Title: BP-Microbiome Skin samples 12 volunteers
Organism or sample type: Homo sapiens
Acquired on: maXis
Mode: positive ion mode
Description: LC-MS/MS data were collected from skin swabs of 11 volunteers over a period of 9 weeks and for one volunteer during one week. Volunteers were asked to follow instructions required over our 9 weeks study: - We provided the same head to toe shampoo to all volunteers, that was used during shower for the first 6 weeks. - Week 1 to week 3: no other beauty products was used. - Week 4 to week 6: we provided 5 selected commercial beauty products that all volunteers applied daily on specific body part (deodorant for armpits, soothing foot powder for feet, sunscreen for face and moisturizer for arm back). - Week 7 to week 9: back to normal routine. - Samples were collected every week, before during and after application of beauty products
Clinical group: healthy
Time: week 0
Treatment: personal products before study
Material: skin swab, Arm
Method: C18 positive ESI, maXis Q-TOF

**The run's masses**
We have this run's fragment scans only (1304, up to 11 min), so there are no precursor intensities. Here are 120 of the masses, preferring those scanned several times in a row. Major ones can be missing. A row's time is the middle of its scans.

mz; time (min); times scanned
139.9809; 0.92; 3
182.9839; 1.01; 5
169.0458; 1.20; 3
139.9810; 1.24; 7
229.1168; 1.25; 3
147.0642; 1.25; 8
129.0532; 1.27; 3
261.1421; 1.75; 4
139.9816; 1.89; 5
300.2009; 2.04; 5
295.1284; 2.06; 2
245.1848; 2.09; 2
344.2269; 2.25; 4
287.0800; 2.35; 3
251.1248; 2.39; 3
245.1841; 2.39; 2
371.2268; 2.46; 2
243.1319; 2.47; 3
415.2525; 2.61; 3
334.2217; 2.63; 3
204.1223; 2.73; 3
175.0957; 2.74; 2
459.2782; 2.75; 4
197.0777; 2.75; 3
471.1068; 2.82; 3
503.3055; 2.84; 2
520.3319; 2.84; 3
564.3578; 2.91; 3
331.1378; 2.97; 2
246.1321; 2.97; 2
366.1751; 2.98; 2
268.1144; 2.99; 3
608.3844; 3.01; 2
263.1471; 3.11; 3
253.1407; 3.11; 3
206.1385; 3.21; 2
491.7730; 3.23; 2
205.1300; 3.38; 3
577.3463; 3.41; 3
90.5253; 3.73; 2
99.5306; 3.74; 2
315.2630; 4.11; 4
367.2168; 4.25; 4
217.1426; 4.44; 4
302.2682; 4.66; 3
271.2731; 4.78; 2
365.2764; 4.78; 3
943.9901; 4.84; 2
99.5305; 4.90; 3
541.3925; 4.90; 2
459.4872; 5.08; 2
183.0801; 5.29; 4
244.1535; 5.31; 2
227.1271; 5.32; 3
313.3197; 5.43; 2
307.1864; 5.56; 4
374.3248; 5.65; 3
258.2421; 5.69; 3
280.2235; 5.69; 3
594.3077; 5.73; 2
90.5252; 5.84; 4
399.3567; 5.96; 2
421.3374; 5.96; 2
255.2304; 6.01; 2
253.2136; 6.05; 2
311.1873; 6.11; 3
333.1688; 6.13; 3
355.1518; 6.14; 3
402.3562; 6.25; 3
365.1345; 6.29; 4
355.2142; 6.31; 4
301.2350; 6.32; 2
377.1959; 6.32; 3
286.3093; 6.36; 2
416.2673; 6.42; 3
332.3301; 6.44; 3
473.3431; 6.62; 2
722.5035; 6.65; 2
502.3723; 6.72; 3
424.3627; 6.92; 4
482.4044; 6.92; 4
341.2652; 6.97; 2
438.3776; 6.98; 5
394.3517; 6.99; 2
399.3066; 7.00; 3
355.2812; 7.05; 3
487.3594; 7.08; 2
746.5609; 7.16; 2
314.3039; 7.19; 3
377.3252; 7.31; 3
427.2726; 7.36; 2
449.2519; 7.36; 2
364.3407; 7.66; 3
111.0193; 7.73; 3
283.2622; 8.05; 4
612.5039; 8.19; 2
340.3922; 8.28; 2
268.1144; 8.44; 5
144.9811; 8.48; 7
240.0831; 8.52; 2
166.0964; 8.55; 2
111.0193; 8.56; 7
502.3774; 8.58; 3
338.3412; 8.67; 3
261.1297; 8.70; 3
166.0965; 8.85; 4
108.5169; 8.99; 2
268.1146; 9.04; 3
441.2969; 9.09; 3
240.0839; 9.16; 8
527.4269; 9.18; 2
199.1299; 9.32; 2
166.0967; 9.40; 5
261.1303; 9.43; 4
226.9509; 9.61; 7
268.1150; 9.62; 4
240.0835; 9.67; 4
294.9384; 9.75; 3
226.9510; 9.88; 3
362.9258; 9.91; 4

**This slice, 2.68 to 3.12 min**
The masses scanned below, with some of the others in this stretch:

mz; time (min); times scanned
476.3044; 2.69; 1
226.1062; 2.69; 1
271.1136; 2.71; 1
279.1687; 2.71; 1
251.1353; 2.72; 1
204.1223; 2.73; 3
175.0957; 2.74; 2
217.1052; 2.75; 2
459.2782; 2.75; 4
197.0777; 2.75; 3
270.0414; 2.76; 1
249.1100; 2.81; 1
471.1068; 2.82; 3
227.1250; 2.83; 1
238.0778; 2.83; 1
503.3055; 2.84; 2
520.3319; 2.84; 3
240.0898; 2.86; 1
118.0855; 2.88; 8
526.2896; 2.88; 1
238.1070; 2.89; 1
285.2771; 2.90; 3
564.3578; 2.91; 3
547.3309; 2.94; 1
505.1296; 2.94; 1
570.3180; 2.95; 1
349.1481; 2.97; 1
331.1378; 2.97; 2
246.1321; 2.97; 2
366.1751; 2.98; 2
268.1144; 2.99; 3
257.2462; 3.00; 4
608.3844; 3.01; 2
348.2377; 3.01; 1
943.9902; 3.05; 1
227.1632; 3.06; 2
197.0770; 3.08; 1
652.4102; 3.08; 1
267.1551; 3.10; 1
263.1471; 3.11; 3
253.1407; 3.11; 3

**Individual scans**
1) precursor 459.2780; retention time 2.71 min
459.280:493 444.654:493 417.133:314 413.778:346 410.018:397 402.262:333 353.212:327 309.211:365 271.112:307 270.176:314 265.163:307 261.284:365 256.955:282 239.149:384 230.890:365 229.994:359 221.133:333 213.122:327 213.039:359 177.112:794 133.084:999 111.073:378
Composition C20H43O11+; not identified further. A better scan would help confirm this. Some main peaks are unassigned, so the spectrum may be mixed.

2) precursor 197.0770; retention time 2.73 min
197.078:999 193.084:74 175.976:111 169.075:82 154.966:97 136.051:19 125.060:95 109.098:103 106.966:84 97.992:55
Best ion formula, uncertain: C8H14NaO4+. Another ion of the same compound would help confirm this.

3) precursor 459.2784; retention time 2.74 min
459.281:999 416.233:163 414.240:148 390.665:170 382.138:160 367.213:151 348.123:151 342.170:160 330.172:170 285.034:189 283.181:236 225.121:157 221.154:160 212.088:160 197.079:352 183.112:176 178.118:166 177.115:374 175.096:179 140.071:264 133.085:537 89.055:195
Composition C20H43O11+; not identified further. A better scan would help confirm this. Some main peaks are unassigned, so the spectrum may be mixed.

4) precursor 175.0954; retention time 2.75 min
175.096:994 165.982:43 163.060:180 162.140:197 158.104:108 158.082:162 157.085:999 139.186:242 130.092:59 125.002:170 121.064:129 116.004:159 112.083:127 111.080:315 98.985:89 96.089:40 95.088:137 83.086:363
C8H15O4+; most likely C8H14O4 as [M+H]+. No structure assigned. (p = 0.71).
Chance of each structure for C8H14O4 [M+H]+: Suberic acid, O=C(O)CCCCCCC(=O)O 0.11; something else 0.89
Fragment ions: 175.096 = C8H15O4+ (precursor); 157.085 = C8H13O3+ (H2O lost); 121.064 = C8H9O+ (3 H2O lost); 111.080 = C7H11O+ (CH2O2 + H2O lost); 83.086 = C6H11+ (C2H4O4 lost)

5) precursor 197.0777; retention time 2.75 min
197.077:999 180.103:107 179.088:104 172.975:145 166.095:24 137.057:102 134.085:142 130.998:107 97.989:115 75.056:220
Elutes with scan 4, and together they fit one molecule, C8H14O4, as [M+H]+ there and [M+Na]+ here. The ion is then C8H14NaO4+.

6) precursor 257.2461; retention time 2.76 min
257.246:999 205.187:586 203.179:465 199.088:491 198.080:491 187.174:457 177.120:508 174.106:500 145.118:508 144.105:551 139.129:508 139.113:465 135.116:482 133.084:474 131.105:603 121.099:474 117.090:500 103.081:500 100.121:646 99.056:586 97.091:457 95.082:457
Best ion formula, uncertain: C16H33O2+. A better scan would help confirm this. Some main peaks are unassigned, so the spectrum may be mixed.

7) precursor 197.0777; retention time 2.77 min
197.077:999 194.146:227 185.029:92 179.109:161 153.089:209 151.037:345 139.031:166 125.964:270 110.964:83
Appears at about the same time as scan 4, and together they fit one molecule, C8H14O4, as [M+H]+ there and [M+Na]+ here. That would make the ion C8H14NaO4+.

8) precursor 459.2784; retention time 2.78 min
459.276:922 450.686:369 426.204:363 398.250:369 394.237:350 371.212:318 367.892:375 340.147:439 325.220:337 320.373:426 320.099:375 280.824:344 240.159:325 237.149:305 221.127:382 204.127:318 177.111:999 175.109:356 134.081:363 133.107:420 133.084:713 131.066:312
Composition C20H43O11+; not identified further. A better scan would help confirm this. Some main peaks are unassigned, so the spectrum may be mixed.

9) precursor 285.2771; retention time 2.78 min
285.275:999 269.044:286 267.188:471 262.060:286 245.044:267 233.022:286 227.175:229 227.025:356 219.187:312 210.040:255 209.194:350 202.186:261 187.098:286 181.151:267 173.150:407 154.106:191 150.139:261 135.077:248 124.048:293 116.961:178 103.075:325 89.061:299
No formula scored well. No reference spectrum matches.

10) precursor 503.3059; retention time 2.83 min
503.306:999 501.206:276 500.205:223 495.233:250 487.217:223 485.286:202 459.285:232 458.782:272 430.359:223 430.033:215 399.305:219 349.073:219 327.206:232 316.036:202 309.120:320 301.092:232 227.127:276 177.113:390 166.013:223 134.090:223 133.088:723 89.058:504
Composition C22H47O12+; not identified further. A better scan would help confirm this. Some main peaks are unassigned, so the spectrum may be mixed.

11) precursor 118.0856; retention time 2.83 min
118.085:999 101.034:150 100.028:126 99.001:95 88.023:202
Best ion formula, uncertain: C5H12NO2+. A better scan would help confirm this.

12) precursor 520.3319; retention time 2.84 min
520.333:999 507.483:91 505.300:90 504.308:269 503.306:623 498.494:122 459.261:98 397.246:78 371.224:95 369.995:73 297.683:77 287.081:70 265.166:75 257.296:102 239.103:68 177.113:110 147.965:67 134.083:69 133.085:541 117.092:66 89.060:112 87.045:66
Best structure, with high confidence: undecaethylene glycol, OCCOCCOCCOCCOCCOCCOCCOCCOCCOCCOCCO (C22H46O12, [M+NH4]+). (p = 0.94).
Chance of each structure for C22H46O12 [M+NH4]+: undecaethylene glycol, OCCOCCOCCOCCOCCOCCOCCOCCOCCOCCOCCO 0.94; something else 0.06
Fragment ions: 520.333 = C22H50NO12+ (precursor); 503.306 = C22H47O12+ (NH3 lost); 371.224 = C16H35O9+; 265.166 = C12H25O6+; 177.113 = C8H17O4+; 133.085 = C6H13O3+; 117.092 = C6H13O2+; 89.060 = C4H9O2+; 87.045 = C4H7O2+

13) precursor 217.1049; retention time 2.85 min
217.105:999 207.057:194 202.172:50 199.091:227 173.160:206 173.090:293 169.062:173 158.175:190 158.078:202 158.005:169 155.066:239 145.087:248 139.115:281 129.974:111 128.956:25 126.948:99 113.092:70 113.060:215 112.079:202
Composition C10H17O5+; not identified further. A better scan would help confirm this.

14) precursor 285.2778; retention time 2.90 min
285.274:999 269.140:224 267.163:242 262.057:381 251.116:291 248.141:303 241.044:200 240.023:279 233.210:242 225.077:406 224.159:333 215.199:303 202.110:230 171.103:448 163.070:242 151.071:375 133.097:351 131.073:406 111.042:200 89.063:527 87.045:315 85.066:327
Low-mass fragments fit 87.045 C4H7O2+, 85.066 C5H9O+. No formula scored well. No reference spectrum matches.

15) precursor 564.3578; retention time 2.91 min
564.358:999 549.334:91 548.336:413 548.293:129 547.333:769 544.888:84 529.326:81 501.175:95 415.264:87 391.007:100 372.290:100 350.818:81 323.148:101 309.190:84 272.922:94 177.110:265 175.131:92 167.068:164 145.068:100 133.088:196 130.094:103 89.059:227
Best ion formula, uncertain: C24H54NO13+.

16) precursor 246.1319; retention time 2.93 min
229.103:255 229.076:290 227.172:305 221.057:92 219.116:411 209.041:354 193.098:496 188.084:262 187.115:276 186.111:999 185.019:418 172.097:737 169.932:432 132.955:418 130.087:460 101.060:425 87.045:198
Best ion formula, uncertain: C11H20NO5+. A better scan would help confirm this.

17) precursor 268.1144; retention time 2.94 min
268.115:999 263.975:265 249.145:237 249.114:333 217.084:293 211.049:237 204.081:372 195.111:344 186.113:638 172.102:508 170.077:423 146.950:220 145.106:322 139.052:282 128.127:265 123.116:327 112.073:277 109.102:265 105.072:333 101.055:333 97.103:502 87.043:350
Low-mass fragments fit 109.102 C8H13+, 87.043 C4H7O2+. No formula scored well. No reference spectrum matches.

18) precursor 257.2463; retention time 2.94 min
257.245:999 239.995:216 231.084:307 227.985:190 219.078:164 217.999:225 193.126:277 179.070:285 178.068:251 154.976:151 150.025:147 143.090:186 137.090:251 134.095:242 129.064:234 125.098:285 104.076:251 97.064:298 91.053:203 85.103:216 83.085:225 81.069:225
Best ion formula, uncertain: C16H33O2+. A better scan would help confirm this. Some main peaks are unassigned, so the spectrum may be mixed.

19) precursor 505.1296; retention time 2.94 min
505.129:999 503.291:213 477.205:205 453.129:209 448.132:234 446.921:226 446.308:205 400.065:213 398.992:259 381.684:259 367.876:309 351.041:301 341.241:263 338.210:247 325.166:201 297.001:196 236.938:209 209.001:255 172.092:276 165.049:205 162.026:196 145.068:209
Best ion formula, uncertain: C22H26NaO12+. Another ion of the same compound would help confirm this. Some main peaks are unassigned, so the spectrum may be mixed.

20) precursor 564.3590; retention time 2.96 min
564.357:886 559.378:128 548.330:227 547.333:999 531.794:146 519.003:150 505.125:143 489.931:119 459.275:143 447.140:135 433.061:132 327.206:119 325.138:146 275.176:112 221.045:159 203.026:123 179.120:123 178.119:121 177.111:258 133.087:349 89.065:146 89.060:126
Best ion formula, uncertain: C24H54NO13+.

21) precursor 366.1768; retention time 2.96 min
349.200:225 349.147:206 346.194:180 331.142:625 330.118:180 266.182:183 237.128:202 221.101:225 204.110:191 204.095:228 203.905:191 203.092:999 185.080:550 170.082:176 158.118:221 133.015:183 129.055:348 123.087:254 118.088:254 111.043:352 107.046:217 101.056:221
No formula scored well. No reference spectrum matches.

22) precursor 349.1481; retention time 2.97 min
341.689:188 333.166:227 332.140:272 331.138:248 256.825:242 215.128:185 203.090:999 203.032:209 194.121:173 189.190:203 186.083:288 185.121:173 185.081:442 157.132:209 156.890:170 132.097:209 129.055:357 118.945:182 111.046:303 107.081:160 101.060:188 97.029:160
Losses from the precursor: H2O to 331.138, C6H10O4 to 203.090. No formula scored well. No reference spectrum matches.

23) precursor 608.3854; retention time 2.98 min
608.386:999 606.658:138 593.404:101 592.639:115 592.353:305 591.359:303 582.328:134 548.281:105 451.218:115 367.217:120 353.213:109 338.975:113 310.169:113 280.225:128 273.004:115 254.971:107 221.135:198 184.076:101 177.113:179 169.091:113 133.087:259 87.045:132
Losses from the precursor: NH3 to 591.359. Low-mass fragments fit 87.045 C4H7O2+. No formula scored well. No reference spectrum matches.

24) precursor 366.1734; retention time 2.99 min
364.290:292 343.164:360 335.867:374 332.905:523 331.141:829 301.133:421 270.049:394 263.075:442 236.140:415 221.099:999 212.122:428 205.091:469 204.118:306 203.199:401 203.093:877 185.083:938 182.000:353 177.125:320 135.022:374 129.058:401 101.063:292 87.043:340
Losses from the precursor: C6H10O5 to 204.118. Low-mass fragments fit 87.043 C4H7O2+. No formula scored well. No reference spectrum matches.

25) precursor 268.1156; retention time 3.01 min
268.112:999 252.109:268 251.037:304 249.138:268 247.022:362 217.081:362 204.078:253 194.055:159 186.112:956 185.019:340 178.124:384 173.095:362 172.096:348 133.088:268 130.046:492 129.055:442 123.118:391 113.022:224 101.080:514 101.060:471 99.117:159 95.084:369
Low-mass fragments fit 99.117 C7H15+. No formula scored well. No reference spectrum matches.

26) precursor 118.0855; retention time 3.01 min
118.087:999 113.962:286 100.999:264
Best ion formula, uncertain: C5H12NO2+. A better scan would help confirm this.

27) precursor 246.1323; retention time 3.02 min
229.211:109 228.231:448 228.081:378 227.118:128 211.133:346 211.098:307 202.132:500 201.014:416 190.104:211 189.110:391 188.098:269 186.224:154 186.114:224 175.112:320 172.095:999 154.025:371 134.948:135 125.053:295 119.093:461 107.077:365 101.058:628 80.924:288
Best ion formula, uncertain: C11H20NO5+. The call may need more than this one scan. Some main peaks are unassigned, so the spectrum may be mixed.

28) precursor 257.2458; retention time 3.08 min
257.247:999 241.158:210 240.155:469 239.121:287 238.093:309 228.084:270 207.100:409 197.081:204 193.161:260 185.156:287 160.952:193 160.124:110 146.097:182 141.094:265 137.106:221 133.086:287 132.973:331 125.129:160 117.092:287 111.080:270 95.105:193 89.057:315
Best ion formula, uncertain: C16H33O2+. A better scan would help confirm this. Some main peaks are unassigned, so the spectrum may be mixed.

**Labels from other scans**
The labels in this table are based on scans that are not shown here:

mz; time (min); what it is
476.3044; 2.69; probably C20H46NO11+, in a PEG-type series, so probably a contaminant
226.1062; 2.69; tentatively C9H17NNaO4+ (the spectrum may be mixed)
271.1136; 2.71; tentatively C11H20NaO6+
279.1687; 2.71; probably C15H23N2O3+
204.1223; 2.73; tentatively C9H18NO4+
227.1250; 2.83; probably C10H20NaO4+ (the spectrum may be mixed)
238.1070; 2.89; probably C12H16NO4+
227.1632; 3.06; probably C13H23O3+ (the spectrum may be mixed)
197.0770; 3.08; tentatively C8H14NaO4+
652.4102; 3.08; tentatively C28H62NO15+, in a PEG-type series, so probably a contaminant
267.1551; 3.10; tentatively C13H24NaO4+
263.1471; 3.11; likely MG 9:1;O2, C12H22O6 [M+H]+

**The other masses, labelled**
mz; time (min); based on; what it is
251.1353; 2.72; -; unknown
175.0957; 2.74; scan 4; probably C8H14O4 [M+H]+
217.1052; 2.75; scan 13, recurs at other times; probably C10H17O5+ (perhaps background, or a peak's tail)
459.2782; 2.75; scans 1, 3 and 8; probably C20H43O11+ (the spectrum may be mixed), in a PEG-type series, so probably a contaminant
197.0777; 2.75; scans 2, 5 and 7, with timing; probably [M+Na]+ of the molecule that gives 175.0957 (C8H14O4)
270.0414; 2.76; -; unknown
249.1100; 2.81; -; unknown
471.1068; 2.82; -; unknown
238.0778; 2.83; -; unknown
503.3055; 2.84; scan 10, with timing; probably [M+H]+ of the molecule that gives 520.3319 (undecaethylene glycol), usually a lab contaminant
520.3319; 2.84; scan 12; undecaethylene glycol, C22H46O12 [M+NH4]+, usually a lab contaminant
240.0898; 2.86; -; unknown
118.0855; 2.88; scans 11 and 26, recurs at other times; tentatively C5H12NO2+ (perhaps background, or a peak's tail)
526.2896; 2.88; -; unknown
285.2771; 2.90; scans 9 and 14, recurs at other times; unknown (perhaps background, or a peak's tail)
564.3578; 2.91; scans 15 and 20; tentatively C24H54NO13+, in a PEG-type series, so probably a contaminant
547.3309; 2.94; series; likely an ethoxylated polymer, one of a series 44.026 Da apart in neutral mass
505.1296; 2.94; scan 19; tentatively C22H26NaO12+ (the spectrum may be mixed)
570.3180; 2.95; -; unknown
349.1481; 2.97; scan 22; unknown
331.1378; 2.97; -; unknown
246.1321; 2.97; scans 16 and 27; tentatively C11H20NO5+
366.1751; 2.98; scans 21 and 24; unknown
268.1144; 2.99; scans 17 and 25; unknown
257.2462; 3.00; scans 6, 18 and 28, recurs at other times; tentatively C16H33O2+ (the spectrum may be mixed) (perhaps background, or a peak's tail)
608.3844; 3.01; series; likely an ethoxylated polymer, one of a series 44.026 Da apart in neutral mass
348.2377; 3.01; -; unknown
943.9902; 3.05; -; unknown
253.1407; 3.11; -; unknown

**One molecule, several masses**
- At 2.74 min, 2 masses probably come from one molecule, C8H14O4: 175.0957 [M+H]+ and 197.0777 [M+Na]+.
- At 2.84 min, 2 masses probably come from one molecule, undecaethylene glycol (C22H46O12), usually a lab contaminant: 520.3319 [M+NH4]+ and 503.3055 [M+H]+.